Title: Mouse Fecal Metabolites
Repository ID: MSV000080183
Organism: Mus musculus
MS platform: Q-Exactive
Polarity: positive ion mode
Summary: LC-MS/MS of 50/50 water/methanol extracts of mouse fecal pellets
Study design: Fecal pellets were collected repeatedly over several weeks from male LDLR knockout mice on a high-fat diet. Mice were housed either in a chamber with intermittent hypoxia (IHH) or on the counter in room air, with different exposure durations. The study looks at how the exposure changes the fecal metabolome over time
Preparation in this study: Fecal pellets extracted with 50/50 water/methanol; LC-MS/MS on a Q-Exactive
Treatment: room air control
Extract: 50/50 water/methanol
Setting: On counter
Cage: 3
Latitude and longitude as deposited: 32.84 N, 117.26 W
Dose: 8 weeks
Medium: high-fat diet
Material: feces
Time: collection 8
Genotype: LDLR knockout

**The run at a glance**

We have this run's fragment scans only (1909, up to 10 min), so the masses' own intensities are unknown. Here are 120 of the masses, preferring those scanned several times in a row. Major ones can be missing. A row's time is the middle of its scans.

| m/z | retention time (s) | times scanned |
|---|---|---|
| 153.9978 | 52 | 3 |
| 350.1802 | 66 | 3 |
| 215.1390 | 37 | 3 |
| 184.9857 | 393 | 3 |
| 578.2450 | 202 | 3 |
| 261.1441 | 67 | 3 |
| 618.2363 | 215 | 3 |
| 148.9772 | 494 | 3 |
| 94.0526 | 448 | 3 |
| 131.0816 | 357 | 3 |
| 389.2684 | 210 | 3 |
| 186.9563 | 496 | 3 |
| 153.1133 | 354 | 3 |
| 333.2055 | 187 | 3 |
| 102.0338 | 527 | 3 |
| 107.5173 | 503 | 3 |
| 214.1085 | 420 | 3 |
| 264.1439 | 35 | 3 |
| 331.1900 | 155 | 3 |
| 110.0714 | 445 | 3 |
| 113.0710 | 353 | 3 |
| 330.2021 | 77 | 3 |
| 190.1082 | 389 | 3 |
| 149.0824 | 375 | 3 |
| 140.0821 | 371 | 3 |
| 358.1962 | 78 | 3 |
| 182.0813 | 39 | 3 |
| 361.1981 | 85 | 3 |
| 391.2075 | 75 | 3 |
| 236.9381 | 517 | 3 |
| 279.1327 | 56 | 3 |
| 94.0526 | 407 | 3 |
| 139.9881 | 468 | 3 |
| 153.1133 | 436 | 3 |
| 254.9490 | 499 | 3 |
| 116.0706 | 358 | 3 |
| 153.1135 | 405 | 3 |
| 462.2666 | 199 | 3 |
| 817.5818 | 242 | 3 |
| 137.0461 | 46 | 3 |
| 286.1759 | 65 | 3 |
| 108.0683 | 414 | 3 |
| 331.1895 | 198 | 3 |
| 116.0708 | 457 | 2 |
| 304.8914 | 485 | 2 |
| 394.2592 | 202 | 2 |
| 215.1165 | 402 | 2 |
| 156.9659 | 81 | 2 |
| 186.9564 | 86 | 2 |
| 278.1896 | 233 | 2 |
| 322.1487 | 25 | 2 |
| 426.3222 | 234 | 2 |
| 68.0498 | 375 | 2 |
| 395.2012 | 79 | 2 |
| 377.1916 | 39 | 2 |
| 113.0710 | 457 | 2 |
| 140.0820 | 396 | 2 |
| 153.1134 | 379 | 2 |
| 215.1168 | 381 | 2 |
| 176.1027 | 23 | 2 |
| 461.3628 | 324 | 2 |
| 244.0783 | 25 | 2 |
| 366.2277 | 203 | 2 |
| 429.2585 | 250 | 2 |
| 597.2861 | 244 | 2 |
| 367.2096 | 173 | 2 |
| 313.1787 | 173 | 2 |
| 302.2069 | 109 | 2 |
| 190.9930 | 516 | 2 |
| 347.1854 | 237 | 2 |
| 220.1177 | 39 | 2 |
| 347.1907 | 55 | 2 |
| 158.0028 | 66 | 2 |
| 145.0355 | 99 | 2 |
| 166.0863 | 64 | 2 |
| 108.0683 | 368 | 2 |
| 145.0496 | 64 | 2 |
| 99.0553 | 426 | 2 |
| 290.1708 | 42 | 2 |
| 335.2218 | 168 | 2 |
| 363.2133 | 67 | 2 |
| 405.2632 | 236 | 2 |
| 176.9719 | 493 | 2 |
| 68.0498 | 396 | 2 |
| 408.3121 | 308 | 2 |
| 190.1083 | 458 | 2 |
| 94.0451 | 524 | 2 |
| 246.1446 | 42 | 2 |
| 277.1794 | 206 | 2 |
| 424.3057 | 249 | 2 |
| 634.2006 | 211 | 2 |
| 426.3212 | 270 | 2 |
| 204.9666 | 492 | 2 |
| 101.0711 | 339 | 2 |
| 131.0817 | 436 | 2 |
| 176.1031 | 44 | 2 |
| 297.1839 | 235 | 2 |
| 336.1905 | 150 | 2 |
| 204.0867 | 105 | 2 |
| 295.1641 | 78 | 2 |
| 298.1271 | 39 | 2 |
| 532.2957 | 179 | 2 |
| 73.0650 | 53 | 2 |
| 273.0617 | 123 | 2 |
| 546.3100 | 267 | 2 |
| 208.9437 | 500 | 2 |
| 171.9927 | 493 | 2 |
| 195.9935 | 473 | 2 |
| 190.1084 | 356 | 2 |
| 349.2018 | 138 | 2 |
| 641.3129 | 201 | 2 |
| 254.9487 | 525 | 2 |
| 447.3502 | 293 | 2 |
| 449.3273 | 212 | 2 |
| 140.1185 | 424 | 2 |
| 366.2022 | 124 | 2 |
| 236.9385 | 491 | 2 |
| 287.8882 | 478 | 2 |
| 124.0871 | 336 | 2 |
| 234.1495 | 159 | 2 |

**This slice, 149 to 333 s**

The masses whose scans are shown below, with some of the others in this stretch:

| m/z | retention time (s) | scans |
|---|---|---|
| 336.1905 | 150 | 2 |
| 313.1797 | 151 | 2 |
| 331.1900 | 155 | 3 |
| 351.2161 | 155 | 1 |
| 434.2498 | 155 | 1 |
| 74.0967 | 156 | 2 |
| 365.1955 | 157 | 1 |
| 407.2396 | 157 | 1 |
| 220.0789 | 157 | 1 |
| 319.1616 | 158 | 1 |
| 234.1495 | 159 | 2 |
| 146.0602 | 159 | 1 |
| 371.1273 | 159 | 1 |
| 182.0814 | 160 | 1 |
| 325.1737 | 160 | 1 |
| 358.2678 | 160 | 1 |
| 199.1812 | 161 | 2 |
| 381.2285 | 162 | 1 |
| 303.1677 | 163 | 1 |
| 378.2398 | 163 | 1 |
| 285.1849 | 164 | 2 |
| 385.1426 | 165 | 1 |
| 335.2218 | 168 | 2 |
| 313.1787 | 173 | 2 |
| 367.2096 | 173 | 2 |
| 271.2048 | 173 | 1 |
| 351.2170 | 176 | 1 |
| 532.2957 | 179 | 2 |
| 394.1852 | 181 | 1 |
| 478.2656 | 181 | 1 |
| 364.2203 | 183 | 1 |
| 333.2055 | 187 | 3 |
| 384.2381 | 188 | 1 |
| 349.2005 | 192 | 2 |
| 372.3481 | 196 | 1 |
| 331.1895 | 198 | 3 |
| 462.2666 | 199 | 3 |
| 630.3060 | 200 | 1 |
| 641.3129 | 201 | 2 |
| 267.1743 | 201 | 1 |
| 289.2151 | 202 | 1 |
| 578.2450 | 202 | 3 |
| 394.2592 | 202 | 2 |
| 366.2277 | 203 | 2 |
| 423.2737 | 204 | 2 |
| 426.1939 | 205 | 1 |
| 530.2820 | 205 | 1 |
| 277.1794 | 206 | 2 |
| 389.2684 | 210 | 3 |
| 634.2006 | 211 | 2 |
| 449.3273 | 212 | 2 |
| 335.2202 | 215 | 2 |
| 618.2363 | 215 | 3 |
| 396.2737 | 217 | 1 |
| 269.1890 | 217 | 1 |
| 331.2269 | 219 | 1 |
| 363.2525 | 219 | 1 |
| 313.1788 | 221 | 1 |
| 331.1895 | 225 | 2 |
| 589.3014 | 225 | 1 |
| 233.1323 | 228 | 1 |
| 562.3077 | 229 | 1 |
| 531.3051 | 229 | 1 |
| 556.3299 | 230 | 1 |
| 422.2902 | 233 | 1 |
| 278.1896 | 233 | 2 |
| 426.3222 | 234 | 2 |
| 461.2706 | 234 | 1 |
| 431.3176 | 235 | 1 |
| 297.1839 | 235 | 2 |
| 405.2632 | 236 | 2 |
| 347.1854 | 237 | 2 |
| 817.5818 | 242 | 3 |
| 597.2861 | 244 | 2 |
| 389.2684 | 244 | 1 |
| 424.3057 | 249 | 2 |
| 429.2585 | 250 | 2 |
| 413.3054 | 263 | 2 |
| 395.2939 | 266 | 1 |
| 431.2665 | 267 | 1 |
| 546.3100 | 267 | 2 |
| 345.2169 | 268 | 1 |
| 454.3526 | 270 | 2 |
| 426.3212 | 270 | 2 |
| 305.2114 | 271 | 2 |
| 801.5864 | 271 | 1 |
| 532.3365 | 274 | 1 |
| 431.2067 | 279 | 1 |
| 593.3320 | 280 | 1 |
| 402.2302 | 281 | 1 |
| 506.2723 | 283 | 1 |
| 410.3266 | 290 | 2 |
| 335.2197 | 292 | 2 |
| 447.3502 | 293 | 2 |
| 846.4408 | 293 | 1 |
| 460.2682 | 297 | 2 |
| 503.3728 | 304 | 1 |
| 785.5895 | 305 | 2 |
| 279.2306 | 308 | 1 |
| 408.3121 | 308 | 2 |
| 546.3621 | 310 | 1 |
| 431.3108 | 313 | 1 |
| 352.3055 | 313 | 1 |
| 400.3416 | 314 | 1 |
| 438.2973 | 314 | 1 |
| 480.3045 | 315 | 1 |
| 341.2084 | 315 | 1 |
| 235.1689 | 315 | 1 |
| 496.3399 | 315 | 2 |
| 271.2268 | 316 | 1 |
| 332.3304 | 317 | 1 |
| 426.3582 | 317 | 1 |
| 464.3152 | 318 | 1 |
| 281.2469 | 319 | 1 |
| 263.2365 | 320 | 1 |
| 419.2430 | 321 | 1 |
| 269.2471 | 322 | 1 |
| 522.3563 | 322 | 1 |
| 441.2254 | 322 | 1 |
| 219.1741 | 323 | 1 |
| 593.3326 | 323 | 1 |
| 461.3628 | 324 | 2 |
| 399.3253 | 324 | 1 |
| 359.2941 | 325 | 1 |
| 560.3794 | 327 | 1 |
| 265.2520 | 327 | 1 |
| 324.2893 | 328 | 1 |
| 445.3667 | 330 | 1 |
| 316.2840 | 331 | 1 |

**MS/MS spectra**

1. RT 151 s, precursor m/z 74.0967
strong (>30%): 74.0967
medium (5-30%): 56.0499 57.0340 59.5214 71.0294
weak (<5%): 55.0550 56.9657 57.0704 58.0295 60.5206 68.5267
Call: Tentative composition C4H12N+. A better scan would help confirm this.

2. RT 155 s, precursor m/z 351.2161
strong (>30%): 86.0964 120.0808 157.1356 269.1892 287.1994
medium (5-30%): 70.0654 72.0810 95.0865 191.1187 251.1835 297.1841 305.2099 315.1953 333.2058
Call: Losses from the precursor: 2 H2O to 315.1953, CH2O2 to 305.2099, 3 H2O to 297.1841, CH2O2 + H2O to 287.1994. Low-mass fragments fit 120.0808 C8H10N+, 95.0865 C7H11+, 86.0964 C5H12N+, 72.0810 C4H10N+, 70.0654 C4H8N+. Often a marker: 120.0808 (phenylalanine immonium), 86.0964 (leucine or isoleucine immonium), 70.0654 (proline immonium); isomers are possible. No formula scored well. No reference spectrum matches.

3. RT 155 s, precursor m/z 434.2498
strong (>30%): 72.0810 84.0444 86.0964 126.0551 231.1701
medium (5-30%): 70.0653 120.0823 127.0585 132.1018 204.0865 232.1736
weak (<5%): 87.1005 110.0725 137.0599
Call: Ion C19H36N3O8+, likely [M+H]+ of C19H35N3O8; structure open. (p = 0.88).
Peaks: 70.0653: C4H8N+ | 72.0810: C4H10N+ | 84.0444: C4H6NO+ | 86.0964: C5H12N+ | 126.0551: C6H8NO2+ | 132.1018: C6H14NO2+ | 137.0599: C8H9O2+ | 204.0865: C8H14NO5+ | 231.1701: C11H23N2O3+

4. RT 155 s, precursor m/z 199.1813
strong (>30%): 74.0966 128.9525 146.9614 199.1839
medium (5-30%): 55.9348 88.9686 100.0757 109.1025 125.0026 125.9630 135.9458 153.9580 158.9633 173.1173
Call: Tentative composition C11H23N2O+. A better scan would help confirm this. Much of the strong signal is not assigned to this ion.

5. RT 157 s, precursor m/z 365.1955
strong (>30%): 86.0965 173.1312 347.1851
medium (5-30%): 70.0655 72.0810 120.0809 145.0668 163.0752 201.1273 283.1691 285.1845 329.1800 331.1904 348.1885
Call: Losses from the precursor: H2O to 347.1851. Low-mass fragments fit 120.0809 C8H10N+, 86.0965 C5H12N+, 72.0810 C4H10N+, 70.0655 C4H8N+. Often a marker: 120.0809 (phenylalanine immonium), 86.0965 (leucine or isoleucine immonium); isomers are possible. Candidate ion formulas, none certain: C21H25N4O2+, score 0.10. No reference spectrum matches.

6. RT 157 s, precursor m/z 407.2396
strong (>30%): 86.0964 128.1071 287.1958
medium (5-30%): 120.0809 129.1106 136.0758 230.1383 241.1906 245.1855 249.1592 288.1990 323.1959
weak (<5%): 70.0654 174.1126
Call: Losses from the precursor: C6H10O5 to 245.1855. Low-mass fragments fit 120.0809 C8H10N+, 86.0964 C5H12N+. Often a marker: 86.0964 (leucine or isoleucine immonium); isomers are possible. Candidate ion formulas, none certain: C18H35N2O8+, score 0.08. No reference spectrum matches.

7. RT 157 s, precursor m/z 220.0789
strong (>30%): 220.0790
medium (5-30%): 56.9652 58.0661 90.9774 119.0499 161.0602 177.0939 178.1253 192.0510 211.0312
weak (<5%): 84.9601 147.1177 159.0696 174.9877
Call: Low-mass fragments fit 58.0661 C3H8N+. No formula scored well. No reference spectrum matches.

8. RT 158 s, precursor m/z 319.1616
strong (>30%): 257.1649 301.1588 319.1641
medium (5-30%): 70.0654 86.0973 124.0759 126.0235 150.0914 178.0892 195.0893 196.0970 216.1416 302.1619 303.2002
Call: Tentative composition C15H24N2NaO4+. This ion alone may not settle the call.

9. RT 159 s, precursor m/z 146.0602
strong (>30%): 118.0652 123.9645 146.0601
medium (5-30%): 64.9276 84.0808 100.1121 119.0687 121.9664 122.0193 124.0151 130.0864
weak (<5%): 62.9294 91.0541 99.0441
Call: The ion is C9H8NO+.

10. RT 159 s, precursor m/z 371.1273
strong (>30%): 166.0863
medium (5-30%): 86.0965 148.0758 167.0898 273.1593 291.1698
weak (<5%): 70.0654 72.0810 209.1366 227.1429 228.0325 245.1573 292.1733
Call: Losses from the precursor: SO3 to 291.1698. Low-mass fragments fit 86.0965 C5H12N+. Candidate ion formulas, none certain: C16H23N2O6S+, score 0.20. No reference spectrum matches.

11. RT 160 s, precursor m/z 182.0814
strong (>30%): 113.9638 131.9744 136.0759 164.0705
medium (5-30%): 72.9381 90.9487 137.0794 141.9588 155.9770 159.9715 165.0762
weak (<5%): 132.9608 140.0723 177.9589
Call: Ion C9H12NO3+, likely [M+H]+ of C9H11NO3; structure open. (p = 0.90).
Peaks: 136.0759: C8H10NO+ (CH2O2 lost) | 164.0705: C9H10NO2+ (H2O lost)

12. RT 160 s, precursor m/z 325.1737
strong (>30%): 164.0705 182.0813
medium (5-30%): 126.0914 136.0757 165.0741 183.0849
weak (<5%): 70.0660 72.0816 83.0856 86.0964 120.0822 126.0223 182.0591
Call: Tentative composition C16H25N2O5+. This spectrum alone may not be enough to confirm it. (p = 0.57).
Peaks: 126.0914: C7H12NO+ | 136.0757: C8H10NO+ | 164.0705: C9H10NO2+ | 182.0813: C9H12NO3+

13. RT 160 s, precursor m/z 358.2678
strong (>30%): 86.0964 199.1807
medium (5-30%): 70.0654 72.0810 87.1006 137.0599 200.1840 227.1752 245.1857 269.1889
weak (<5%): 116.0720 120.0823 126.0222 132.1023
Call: Ion C18H36N3O4+, likely [M+H]+ of C18H35N3O4; structure open. (p = 0.96).
Candidates for C18H35N3O4 [M+H]+, with the chance of each: Leu-leu-leu, CC(C)CC(N)C(=O)NC(CC(C)C)C(=O)NC(CC(C)C)C(=O)O: 0.15 | Ile-Ile-Ile, CCC(C)C(N)C(=O)NC(C(=O)NC(C(=O)O)C(C)CC)C(C)CC: 0.04 | none of these: 0.81
Peaks: 70.0654: C4H8N+ | 72.0810: C4H10N+ | 86.0964: C5H12N+ | 137.0599: C8H9O2+ | 199.1807: C11H23N2O+ | 227.1752: C12H23N2O2+ | 245.1857: C12H25N2O3+

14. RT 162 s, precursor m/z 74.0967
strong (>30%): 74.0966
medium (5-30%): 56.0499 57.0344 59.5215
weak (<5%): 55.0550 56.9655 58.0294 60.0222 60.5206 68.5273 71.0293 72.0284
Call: Tentative composition C4H12N+. A better scan would help confirm this.

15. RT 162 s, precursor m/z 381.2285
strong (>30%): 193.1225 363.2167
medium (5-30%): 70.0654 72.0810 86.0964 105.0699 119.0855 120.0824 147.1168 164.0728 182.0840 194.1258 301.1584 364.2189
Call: Losses from the precursor: H2O to 363.2167. Low-mass fragments fit 147.1168 C11H15+, 119.0855 C9H11+, 105.0699 C8H9+, 86.0964 C5H12N+, 72.0810 C4H10N+, 70.0654 C4H8N+. No formula scored well. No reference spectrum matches.

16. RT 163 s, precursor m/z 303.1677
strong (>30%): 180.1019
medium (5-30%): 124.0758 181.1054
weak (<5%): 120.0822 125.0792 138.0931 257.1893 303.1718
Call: Tentative composition C17H23N2O3+. (p = 0.53).
Peaks: 124.0758: C7H10NO+ | 180.1019: C10H14NO2+ | 303.1718: C17H23N2O3+ precursor

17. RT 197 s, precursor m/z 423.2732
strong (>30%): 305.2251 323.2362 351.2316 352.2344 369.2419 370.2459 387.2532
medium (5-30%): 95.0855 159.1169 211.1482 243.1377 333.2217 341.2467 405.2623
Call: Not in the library, but it fragments like 3a-7,12-diketo-cholanic-acid (CC(CCC(=O)O)C1CCC2C3C(=O)CC4CC(O)CCC4(C)C3CC(=O)C12C) offset by +18.0106 = +H2O. 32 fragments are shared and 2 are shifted. That gives C24H39O6+. Likely change: water added: a hydrated form, or a less dehydrated ion of the same compound. The formula is firmer than the structure.
Peaks: 95.0855: C7H11+ | 159.1169: C12H15+ | 211.1482: C16H19+ | 305.2251: C23H29+ | 323.2362: C23H31O+ | 333.2217: C24H29O+ | 341.2467: C23H33O2+ | 351.2316: C24H31O2+ | 369.2419: C24H33O3+ (3 H2O lost) | 387.2532: C24H35O4+ (2 H2O lost) | 405.2623: C24H37O5+ (H2O lost)

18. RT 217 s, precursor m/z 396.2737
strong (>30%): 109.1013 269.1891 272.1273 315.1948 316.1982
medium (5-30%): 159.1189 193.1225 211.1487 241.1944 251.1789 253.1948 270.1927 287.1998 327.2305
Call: The ion is C22H38NO5+. (p = 0.92).
Peaks: 109.1013: C8H13+ | 193.1225: C12H17O2+ | 211.1487: C16H19+ | 251.1789: C19H23+ | 253.1948: C19H25+ | 269.1891: C19H25O+ | 287.1998: C19H27O2+ | 315.1948: C20H27O3+

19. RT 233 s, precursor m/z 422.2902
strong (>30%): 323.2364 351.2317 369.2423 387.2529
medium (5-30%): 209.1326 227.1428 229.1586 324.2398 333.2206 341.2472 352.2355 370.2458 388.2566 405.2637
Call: [M+NH4]+ of C24H36O5; a weak lead is 3a-7,12-diketo-cholanic-acid, CC(CCC(=O)O)C1CCC2C3C(=O)CC4CC(O)CCC4(C)C3CC(=O)C12C or something close to it. (p = 0.65). Class: Steroids and steroid derivatives.
Candidates for C24H36O5 [M+NH4]+, with the chance of each: 3a-7,12-diketo-cholanic-acid, CC(CCC(=O)O)C1CCC2C3C(=O)CC4CC(O)CCC4(C)C3CC(=O)C12C: 0.34 | 3alpha-Hydroxy-1,7-dioxo-5beta-cholan-24-oic Acid, CC(CCC(=O)O)C1CCC2C3C(=O)CC4CC(O)CC(=O)C4(C)C3CCC12C: 0.05 | CC(CCC(=O)O)C1CCC2C3CC(=O)C4CC(=O)CCC4(C)C3CC(O)C12C: 0.03 | none of these: 0.58
Peaks: 209.1326: C16H17+ | 227.1428: C16H19O+ | 229.1586: C16H21O+ | 323.2364: C23H31O+ | 333.2206: C24H29O+ | 341.2472: C23H33O2+ | 351.2317: C24H31O2+ | 369.2423: C24H33O3+ (2 H2O + NH3 lost) | 387.2529: C24H35O4+ (H2O + NH3 lost) | 405.2637: C24H37O5+ (NH3 lost)

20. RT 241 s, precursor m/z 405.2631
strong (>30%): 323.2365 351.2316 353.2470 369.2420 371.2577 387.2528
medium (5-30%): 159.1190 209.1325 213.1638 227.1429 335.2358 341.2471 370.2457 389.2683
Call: Comes out with scan 19, and the two masses fit one molecule, C24H36O5, as [M+NH4]+ there and [M+H]+ here. That would make the ion C24H37O5+.
Peaks: 209.1325: C16H17+ | 213.1638: C16H21+ | 227.1429: C16H19O+ | 351.2316: C24H31O2+ (3 H2O lost) | 369.2420: C24H33O3+ (2 H2O lost)

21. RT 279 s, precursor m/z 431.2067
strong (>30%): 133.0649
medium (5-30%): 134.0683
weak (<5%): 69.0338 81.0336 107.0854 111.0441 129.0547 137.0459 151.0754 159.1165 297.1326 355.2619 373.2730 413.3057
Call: Ion C24H31O7+, likely [M+H]+ of C24H30O7; structure open. (p = 0.90). Class: Benzene and substituted derivatives.
Peaks: 111.0441: C6H7O2+ | 133.0649: C9H9O+ | 297.1326: C15H21O6+

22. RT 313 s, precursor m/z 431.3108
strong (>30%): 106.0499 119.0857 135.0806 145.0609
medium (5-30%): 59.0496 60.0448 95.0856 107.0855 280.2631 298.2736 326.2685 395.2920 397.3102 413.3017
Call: Ion C22H43N2O6+, likely [M+H]+ of C22H42N2O6; structure open. (p = 0.98). Class: Carboxylic acids and derivatives.
Candidates for C22H42N2O6 [M+H]+, with the chance of each: N-3-hydroxy-13-methyl-hexadecanoyl glycyl-serine, CC(C)CCCCCCCCCCCC(O)CC(=O)NCC(=O)NC(CO)C(=O)O: 0.17 | CCCCCCCCCCCCCCC(O)CC(=O)NCC(=O)NC(CO)C(=O)O (in silico): 0.03 | none of these: 0.80
Peaks: 59.0496: C3H7O+ | 60.0448: C2H6NO+ | 95.0856: C7H11+ | 106.0499: C3H8NO3+ | 107.0855: C8H11+ | 119.0857: C9H11+ | 135.0806: C9H11O+ | 145.0609: C5H9N2O3+ | 280.2631: C18H34NO+ | 298.2736: C18H36NO2+ | 326.2685: C19H36NO3+ | 395.2920: C22H39N2O4+ (2 H2O lost) | 413.3017: C22H41N2O5+ (H2O lost)

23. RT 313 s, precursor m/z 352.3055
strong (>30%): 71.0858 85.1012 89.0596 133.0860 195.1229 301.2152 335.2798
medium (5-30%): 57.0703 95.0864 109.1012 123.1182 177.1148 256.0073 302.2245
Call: Ion C18H42NO5+, likely [M+NH4]+ of C18H38O5; structure open. (p = 0.94). Class: Organooxygen compounds.
Candidates for C18H38O5 [M+NH4]+, with the chance of each: 2-[2-[2-(2-decoxyethoxy)ethoxy]ethoxy]ethanol, CCCCCCCCCCOCCOCCOCCOCCO: 0.32 | 2-[2-[2-[2-(8-methylnonoxy)ethoxy]ethoxy]ethoxy]ethanol, CC(C)CCCCCCCOCCOCCOCCOCCO: 0.03 | none of these: 0.65
Peaks: 57.0703: C4H9+ | 71.0858: C5H11+ | 85.1012: C6H13+ | 95.0864: C7H11+ | 109.1012: C8H13+ | 195.1229: C8H19O5+ | 335.2798: C18H39O5+ (NH3 lost)

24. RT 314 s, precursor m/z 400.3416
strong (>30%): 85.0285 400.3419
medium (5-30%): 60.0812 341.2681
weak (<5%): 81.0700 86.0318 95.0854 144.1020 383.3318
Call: The ion is C23H46NO4+. (p = 1.00). Class: Fatty Acyls.
Peaks: 60.0812: C3H10N+ | 85.0285: C4H5O2+ | 341.2681: C20H37O4+ (C3H9N lost) | 400.3419: C23H46NO4+ precursor

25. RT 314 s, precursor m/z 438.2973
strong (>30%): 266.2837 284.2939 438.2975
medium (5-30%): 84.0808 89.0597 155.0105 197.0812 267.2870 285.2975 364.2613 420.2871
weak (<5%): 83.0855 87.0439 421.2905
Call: C21H44NO6P, [M+H]+: LPE O-16:1 or an isomer (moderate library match). Class: ether lysophosphatidylethanolamine.
Peaks: 83.0855: C6H11+ | 84.0808: C5H10N+ | 155.0105: C3H8O5P+ | 266.2837: C18H36N+ | 284.2939: C18H38NO+ | 364.2613: C18H39NO4P+ (C3H6O2 lost) | 420.2871: C21H43NO5P+ (H2O lost) | 438.2975: C21H45NO6P+ precursor

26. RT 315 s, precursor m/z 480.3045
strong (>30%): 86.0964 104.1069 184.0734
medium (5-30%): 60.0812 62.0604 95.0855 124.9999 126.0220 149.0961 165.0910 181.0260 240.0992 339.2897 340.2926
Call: The ion is C23H47NO7P+. (p = 0.99). Class: Glycerophospholipids.
Peaks: 60.0812: C3H10N+ | 62.0604: C2H8NO+ | 86.0964: C5H12N+ | 95.0855: C7H11+ | 104.1069: C5H14NO+ | 124.9999: C2H6O4P+ | 149.0961: C10H13O+ | 165.0910: C10H13O2+ | 181.0260: C5H10O5P+ | 184.0734: C5H15NO4P+ | 240.0992: C8H19NO5P+ | 339.2897: C21H39O3+

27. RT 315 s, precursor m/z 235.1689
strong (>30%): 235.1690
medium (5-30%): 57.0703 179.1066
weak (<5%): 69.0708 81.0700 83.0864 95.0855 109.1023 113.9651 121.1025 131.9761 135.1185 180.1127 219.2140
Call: The ion is C15H23O2+. (p = 1.00).
Peaks: 57.0703: C4H9+ | 69.0708: C5H9+ | 81.0700: C6H9+ | 83.0864: C6H11+ | 95.0855: C7H11+ | 109.1023: C8H13+ | 121.1025: C9H13+ | 179.1066: C11H15O2+ (C4H8 lost) | 235.1690: C15H23O2+ precursor

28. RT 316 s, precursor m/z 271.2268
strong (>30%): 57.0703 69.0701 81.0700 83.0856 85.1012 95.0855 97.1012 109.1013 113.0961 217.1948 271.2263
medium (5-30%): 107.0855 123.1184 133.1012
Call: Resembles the [M+H-H2O]+ spectrum of 9,10-Dihydroxystearic acid (CCCCCCCCC(O)C(O)CCCCCCCC(=O)O, m/z 299.2581); the precursor differs by -C2H4. (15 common, 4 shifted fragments) That gives C16H31O3+. The link is tentative.
Peaks: 57.0703: C4H9+ | 69.0701: C5H9+ | 81.0700: C6H9+ | 83.0856: C6H11+ | 85.1012: C6H13+ | 95.0855: C7H11+ | 97.1012: C7H13+ | 109.1013: C8H13+ | 113.0961: C7H13O+ | 133.1012: C10H13+ | 217.1948: C16H25+ (3 H2O lost) | 271.2263: C16H31O3+ precursor

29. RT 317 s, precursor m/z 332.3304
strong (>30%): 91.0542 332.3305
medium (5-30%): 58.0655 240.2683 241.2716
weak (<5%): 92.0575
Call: Benzyl-dimethyl-tetradecylammonium, CCCCCCCCCCCCCC[N+](C)(C)Cc1ccccc1 or a close isomer (C23H42N, [M]+). (p = 0.97). Class: Benzene and substituted derivatives.
Peaks: 58.0655: C3H8N+ | 91.0542: C7H7+ | 240.2683: C16H34N+ (C7H8 lost) | 332.3305: C23H42N+ precursor

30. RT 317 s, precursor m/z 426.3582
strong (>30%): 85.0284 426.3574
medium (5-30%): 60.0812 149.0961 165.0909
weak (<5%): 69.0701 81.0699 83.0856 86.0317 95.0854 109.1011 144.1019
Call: The ion is C25H48NO4+. (p = 1.00). Class: Fatty Acyls.
Peaks: 60.0812: C3H10N+ | 85.0284: C4H5O2+ | 149.0961: C10H13O+ | 165.0909: C10H13O2+ | 426.3574: C25H48NO4+ precursor

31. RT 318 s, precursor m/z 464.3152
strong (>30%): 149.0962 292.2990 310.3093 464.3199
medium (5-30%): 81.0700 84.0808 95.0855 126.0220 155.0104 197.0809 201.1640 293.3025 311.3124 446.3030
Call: C23H46NO6P, [M+H]+: LPE O-18:2 or an isomer (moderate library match). (ether lysophosphatidylethanolamine).
Peaks: 81.0700: C6H9+ | 84.0808: C5H10N+ | 95.0855: C7H11+ | 155.0104: C3H8O5P+ | 292.2990: C20H38N+ | 310.3093: C20H40NO+ | 446.3030: C23H45NO5P+ (H2O lost)

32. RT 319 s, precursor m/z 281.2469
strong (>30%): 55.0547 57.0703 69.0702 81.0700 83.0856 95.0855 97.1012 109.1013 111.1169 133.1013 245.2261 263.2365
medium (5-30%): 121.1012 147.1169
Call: The ion is C18H33O2+. (p = 1.00). Class: Fatty Acyls.
Peaks: 55.0547: C4H7+ | 57.0703: C4H9+ | 69.0702: C5H9+ | 81.0700: C6H9+ | 83.0856: C6H11+ | 95.0855: C7H11+ | 97.1012: C7H13+ | 109.1013: C8H13+ | 111.1169: C8H15+ | 121.1012: C9H13+ | 133.1013: C10H13+ | 147.1169: C11H15+ | 245.2261: C18H29+ (2 H2O lost) | 263.2365: C18H31O+ (H2O lost)

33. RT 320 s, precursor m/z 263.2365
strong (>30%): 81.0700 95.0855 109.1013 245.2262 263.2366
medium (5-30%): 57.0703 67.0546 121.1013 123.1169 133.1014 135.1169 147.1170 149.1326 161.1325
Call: The ion is C18H31O+. (p = 1.00). Class: Fatty Acyls.
Peaks: 57.0703: C4H9+ | 67.0546: C5H7+ | 81.0700: C6H9+ | 95.0855: C7H11+ | 109.1013: C8H13+ | 121.1013: C9H13+ | 123.1169: C9H15+ | 133.1014: C10H13+ | 135.1169: C10H15+ | 147.1170: C11H15+ | 149.1326: C11H17+ | 161.1325: C12H17+ | 245.2262: C18H29+ (H2O lost) | 263.2366: C18H31O+ precursor

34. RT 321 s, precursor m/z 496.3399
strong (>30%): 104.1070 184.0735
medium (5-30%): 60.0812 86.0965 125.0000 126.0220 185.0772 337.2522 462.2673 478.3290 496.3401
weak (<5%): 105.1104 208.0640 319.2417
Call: lysophosphatidylcholine; LPC 16:0; C24H50NO7P; [M+H]+.
Peaks: 60.0812: C3H10N+ | 86.0965: C5H12N+ | 104.1070: C5H14NO+ | 125.0000: C2H6O4P+ | 184.0735: C5H15NO4P+ | 337.2522: C17H38O4P+ | 478.3290: C24H49NO6P+ (H2O lost) | 496.3401: C24H51NO7P+ precursor

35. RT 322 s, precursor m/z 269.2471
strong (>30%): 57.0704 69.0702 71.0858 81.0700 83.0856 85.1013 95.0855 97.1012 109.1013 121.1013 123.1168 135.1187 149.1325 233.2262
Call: The ion is C17H33O2+. (p = 1.00). Class: Fatty Acyls.
Candidates for C17H34O3 [M+H-H2O]+, with the chance of each: methyl 7-hydroxyhexadecanoate, CCCCCCCCCC(O)CCCCCC(=O)OC: 0.07 | methyl 10-hydroxyhexadecanoate, CCCCCCC(O)CCCCCCCCC(=O)OC: 0.07 | methyl 8-hydroxyhexadecanoate, CCCCCCCCC(O)CCCCCCC(=O)OC: 0.06 | methyl 6-hydroxyhexadecanoate, CCCCCCCCCCC(O)CCCCC(=O)OC: 0.05 | methyl 9-hydroxyhexadecanoate, CCCCCCCC(O)CCCCCCCC(=O)OC: 0.03 | none of these: 0.72
Peaks: 57.0704: C4H9+ | 69.0702: C5H9+ | 71.0858: C5H11+ | 81.0700: C6H9+ | 83.0856: C6H11+ | 85.1013: C6H13+ | 95.0855: C7H11+ | 97.1012: C7H13+ | 109.1013: C8H13+ | 121.1013: C9H13+ | 123.1168: C9H15+ | 233.2262: C17H29+ (2 H2O lost)

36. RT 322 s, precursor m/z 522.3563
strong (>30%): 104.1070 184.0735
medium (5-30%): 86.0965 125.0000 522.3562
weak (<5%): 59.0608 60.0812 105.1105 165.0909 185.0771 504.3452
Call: Level 3: LPC 18:1 | C26H52NO7P | [M+H]+.
Peaks: 86.0965: C5H12N+ | 104.1070: C5H14NO+ | 125.0000: C2H6O4P+ | 184.0735: C5H15NO4P+ | 522.3562: C26H53NO7P+ precursor

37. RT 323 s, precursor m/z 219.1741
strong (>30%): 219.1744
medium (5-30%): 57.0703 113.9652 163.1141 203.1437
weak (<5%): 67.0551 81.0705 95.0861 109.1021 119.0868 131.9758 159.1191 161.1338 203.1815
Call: The ion is C15H23O+. (p = 0.99).
Peaks: 57.0703: C4H9+ | 67.0551: C5H7+ | 81.0705: C6H9+ | 95.0861: C7H11+ | 109.1021: C8H13+ | 119.0868: C9H11+ | 203.1437: C14H19O+ (CH4 lost) | 219.1744: C15H23O+ precursor

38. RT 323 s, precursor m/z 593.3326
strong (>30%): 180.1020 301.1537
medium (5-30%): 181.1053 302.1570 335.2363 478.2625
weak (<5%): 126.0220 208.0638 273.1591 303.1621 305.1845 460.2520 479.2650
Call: Ion C33H45N4O6+, likely [M+H]+ of C33H44N4O6; structure open. (p = 0.98). Class: Tetrapyrroles and derivatives.
Candidates for C33H44N4O6 [M+H]+, with the chance of each: Urobilinogen, CCC1=C(C)C(Cc2[nH]c(Cc3[nH]c(CC4NC(=O)C(C)=C4CC)c(C)c3CCC(=O)O)c(CCC(=O)O)c2C)NC1=O: 0.45 | none of these: 0.55
Peaks: 180.1020: C10H14NO2+ | 301.1537: C17H21N2O3+ | 335.2363: C24H31O+

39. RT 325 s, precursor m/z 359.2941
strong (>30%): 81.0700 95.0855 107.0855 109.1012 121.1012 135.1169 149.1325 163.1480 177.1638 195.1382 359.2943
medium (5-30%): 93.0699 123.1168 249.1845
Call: The ion is C24H39O2+. (p = 1.00). Class: Steroids and steroid derivatives.
Peaks: 81.0700: C6H9+ | 93.0699: C7H9+ | 95.0855: C7H11+ | 107.0855: C8H11+ | 109.1012: C8H13+ | 121.1012: C9H13+ | 123.1168: C9H15+ | 135.1169: C10H15+ | 149.1325: C11H17+ | 163.1480: C12H19+ | 177.1638: C13H21+ | 195.1382: C12H19O2+ | 249.1845: C16H25O2+ | 359.2943: C24H39O2+ precursor

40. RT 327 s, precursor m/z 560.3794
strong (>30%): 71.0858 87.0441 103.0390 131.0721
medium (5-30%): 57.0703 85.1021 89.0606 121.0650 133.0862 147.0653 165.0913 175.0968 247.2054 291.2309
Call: The ion is C29H54NO9+. (p = 0.99).
Peaks: 57.0703: C4H9+ | 71.0858: C5H11+ | 85.1021: C6H13+ | 87.0441: C4H7O2+ | 89.0606: C4H9O2+ | 103.0390: C4H7O3+ | 121.0650: C8H9O+ | 133.0862: C6H13O3+ | 147.0653: C6H11O4+ | 165.0913: C10H13O2+ | 175.0968: C8H15O4+ | 247.2054: C17H27O+ | 291.2309: C19H31O2+

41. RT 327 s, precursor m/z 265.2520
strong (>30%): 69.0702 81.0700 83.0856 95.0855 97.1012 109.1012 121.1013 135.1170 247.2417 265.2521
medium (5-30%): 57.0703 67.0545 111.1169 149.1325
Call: The ion is C18H33O+. (p = 1.00). Class: Fatty Acyls.
Peaks: 57.0703: C4H9+ | 67.0545: C5H7+ | 69.0702: C5H9+ | 81.0700: C6H9+ | 83.0856: C6H11+ | 95.0855: C7H11+ | 97.1012: C7H13+ | 109.1012: C8H13+ | 111.1169: C8H15+ | 121.1013: C9H13+ | 135.1170: C10H15+ | 149.1325: C11H17+ | 247.2417: C18H31+ (H2O lost) | 265.2521: C18H33O+ precursor

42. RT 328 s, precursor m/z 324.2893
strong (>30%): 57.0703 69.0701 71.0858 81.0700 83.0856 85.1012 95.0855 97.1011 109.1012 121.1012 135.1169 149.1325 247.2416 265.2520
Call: Level 3: related to FA 18:1 amide, with +C2H2O (+42.0106 Da). (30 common, 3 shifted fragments) Likely C20H37NO2, observed as [M+H]+. Suggests an acetyl group added. Treat the relationship as a lead only.
Peaks: 57.0703: C4H9+ | 69.0701: C5H9+ | 71.0858: C5H11+ | 81.0700: C6H9+ | 83.0856: C6H11+ | 85.1012: C6H13+ | 95.0855: C7H11+ | 97.1011: C7H13+ | 109.1012: C8H13+ | 121.1012: C9H13+ | 135.1169: C10H15+ | 149.1325: C11H17+ | 247.2416: C18H31+ (C2H7NO2 lost) | 265.2520: C18H33O+ (C2H5NO lost)

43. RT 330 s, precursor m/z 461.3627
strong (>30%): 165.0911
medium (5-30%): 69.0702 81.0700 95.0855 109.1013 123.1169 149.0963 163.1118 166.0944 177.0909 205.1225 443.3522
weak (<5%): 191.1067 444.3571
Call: The ion is C29H49O4+. (p = 1.00). Class: Prenol lipids.
Peaks: 69.0702: C5H9+ | 81.0700: C6H9+ | 95.0855: C7H11+ | 109.1013: C8H13+ | 123.1169: C9H15+ | 149.0963: C10H13O+ | 163.1118: C11H15O+ | 165.0911: C10H13O2+ | 177.0909: C11H13O2+ | 191.1067: C12H15O2+ | 205.1225: C13H17O2+ | 443.3522: C29H47O3+ (H2O lost)

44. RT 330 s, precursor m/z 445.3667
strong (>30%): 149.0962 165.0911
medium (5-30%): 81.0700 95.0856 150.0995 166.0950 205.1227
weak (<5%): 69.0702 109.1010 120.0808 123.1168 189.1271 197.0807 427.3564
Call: The ion is C29H49O3+. (p = 1.00). Class: Prenol lipids.
Peaks: 81.0700: C6H9+ | 95.0856: C7H11+ | 149.0962: C10H13O+ | 165.0911: C10H13O2+ | 205.1227: C13H17O2+

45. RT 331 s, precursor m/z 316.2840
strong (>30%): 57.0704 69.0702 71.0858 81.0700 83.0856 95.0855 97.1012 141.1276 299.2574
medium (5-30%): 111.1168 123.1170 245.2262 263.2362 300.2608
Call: The ion is C18H38NO3+. (p = 1.00). Class: Fatty Acyls.
Peaks: 57.0704: C4H9+ | 69.0702: C5H9+ | 71.0858: C5H11+ | 81.0700: C6H9+ | 83.0856: C6H11+ | 95.0855: C7H11+ | 97.1012: C7H13+ | 111.1168: C8H15+ | 123.1170: C9H15+ | 141.1276: C9H17O+ | 245.2262: C18H29+ | 263.2362: C18H31O+ (2 H2O + NH3 lost) | 299.2574: C18H35O3+ (NH3 lost)

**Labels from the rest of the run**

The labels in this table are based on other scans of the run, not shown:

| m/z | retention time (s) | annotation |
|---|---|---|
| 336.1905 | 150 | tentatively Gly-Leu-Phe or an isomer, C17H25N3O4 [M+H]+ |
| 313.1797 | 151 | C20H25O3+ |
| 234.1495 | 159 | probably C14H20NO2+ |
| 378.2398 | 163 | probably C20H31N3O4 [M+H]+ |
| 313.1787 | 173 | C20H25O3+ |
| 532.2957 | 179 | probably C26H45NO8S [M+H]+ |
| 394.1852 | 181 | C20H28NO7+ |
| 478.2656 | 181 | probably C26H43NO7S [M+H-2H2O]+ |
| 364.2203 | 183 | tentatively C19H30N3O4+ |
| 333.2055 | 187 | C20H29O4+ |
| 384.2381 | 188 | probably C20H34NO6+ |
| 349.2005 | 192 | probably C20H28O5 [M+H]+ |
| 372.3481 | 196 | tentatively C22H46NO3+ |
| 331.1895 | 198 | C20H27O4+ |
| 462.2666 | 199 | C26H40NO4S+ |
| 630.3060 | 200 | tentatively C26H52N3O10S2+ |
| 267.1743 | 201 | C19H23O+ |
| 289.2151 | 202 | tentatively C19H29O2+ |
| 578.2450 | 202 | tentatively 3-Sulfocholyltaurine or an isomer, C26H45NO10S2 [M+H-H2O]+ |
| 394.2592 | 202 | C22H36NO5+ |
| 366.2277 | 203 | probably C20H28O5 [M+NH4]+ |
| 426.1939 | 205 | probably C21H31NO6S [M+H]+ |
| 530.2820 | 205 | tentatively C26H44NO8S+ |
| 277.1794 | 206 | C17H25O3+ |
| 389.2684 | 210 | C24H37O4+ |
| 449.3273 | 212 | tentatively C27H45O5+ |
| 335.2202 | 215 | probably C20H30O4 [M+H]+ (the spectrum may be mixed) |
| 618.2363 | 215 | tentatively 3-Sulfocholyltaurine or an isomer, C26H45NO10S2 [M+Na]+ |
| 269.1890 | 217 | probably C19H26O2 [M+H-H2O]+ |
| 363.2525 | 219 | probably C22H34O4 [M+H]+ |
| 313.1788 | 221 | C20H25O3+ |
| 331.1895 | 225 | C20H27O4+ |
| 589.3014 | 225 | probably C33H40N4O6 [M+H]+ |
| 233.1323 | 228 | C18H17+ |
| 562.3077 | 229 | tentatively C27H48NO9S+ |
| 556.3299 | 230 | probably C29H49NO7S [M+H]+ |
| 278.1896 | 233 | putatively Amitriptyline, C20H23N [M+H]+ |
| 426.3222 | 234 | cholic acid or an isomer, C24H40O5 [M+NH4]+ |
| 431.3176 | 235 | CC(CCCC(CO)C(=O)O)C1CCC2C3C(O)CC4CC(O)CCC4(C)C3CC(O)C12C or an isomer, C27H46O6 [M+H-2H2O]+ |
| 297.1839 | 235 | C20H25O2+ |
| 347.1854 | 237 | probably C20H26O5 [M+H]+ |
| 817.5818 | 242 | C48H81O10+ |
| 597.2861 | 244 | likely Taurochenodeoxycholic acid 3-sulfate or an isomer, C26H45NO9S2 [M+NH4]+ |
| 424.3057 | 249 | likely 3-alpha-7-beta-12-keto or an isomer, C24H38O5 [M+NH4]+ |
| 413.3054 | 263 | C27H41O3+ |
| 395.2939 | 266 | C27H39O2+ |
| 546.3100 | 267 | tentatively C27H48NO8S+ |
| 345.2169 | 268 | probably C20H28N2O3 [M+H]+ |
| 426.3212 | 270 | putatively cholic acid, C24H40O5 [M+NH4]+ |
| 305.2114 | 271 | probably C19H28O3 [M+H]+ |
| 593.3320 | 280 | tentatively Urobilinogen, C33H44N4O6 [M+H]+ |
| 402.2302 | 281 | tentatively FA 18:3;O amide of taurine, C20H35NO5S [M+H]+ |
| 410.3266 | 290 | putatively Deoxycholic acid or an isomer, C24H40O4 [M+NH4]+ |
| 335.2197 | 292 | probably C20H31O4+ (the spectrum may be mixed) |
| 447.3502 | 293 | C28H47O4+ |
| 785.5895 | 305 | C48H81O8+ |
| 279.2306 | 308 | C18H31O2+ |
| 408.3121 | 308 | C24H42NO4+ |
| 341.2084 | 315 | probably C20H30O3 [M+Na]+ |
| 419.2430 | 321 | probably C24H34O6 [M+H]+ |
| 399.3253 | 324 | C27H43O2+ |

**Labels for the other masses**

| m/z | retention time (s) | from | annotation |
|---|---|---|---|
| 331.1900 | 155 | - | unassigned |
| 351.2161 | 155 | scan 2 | unassigned |
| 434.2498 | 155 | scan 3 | probably C19H35N3O8 [M+H]+ |
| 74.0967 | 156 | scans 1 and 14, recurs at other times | tentatively C4H12N+ (perhaps background, or a peak's tail) |
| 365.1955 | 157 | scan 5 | unassigned |
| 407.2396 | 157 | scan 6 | unassigned |
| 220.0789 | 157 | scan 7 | unassigned |
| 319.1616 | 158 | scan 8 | tentatively C15H24N2NaO4+ |
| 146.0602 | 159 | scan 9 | probably C9H8NO+ |
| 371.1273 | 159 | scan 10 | unassigned |
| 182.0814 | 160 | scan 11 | probably C9H11NO3 [M+H]+ |
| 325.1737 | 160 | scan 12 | tentatively C16H25N2O5+ |
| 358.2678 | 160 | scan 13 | probably C18H35N3O4 [M+H]+ |
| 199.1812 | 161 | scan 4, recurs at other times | tentatively C11H23N2O+ (the spectrum may be mixed) (perhaps background, or a peak's tail) |
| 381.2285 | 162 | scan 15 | unassigned |
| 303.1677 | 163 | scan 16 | tentatively C17H23N2O3+ |
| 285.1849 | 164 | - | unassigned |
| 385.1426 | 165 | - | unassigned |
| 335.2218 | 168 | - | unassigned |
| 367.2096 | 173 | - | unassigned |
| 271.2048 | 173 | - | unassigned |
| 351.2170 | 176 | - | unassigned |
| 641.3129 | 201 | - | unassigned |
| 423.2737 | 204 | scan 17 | C24H39O6+ |
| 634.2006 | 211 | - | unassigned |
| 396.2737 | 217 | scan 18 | C22H38NO5+ |
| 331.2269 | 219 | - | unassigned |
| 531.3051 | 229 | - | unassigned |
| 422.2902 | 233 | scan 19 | tentatively 3a-7,12-diketo-cholanic-acid or an isomer, C24H36O5 [M+NH4]+ |
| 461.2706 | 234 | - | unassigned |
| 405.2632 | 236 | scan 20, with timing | probably [M+H]+ of the molecule that gives 422.2902 (tentatively 3a-7,12-diketo-cholanic-acid or an isomer) |
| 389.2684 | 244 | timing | probably [M+H-H2O]+ of the molecule that gives 424.3057 (likely 3-alpha-7-beta-12-keto or an isomer) |
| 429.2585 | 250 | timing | probably [M+Na]+ of the molecule that gives 424.3057 (likely 3-alpha-7-beta-12-keto or an isomer) |
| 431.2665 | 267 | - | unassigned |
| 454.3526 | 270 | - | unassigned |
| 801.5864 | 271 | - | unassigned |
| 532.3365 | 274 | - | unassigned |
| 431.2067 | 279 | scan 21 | probably C24H30O7 [M+H]+ |
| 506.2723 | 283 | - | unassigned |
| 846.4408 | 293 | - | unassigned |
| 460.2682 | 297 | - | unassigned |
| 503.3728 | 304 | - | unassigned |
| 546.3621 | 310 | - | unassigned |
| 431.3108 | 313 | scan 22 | probably C22H42N2O6 [M+H]+ |
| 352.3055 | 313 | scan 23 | probably C18H38O5 [M+NH4]+ |
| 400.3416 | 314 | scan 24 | C23H46NO4+ |
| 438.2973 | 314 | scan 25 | tentatively LPE O-16:1 or an isomer, C21H44NO6P [M+H]+ |
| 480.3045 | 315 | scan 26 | C23H47NO7P+ |
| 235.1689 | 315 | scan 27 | C15H23O2+ |
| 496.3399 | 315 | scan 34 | LPC 16:0, C24H50NO7P [M+H]+ |
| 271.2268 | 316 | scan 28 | C16H31O3+ |
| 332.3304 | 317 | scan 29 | Benzyl-dimethyl-tetradecylammonium or an isomer, C23H42N [M]+, usually a lab contaminant |
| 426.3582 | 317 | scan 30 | C25H48NO4+ |
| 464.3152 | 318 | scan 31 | tentatively LPE O-18:2 or an isomer, C23H46NO6P [M+H]+ |
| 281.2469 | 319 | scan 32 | C18H33O2+ |
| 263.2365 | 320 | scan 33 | C18H31O+ |
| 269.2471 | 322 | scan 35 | C17H33O2+ |
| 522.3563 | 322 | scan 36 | LPC 18:1, C26H52NO7P [M+H]+ |
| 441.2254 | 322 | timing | probably [M+Na]+ of the molecule that gives 419.2430 (C24H34O6) |
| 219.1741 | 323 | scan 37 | C15H23O+ |
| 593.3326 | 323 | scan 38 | probably C33H44N4O6 [M+H]+ |
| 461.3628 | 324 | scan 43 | C29H49O4+ |
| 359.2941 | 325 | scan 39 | C24H39O2+ |
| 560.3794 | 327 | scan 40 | C29H54NO9+ |
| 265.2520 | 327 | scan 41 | C18H33O+ |
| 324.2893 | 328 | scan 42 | probably C20H37NO2 [M+H]+ |
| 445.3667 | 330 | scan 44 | C29H49O3+ |
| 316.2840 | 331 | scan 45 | C18H38NO3+ |

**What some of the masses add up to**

- At 233 s, 2 masses probably come from one molecule, tentatively 3a-7,12-diketo-cholanic-acid or an isomer (C24H36O5): 422.2902 [M+NH4]+ and 405.2632 [M+H]+.
- At 249 s, 3 masses probably come from one molecule, likely 3-alpha-7-beta-12-keto or an isomer (C24H38O5): 424.3057 [M+NH4]+, 429.2585 [M+Na]+ and 389.2684 [M+H-H2O]+.
- At 321 s, 2 masses probably come from one molecule, C24H34O6: 419.2430 [M+H]+ and 441.2254 [M+Na]+.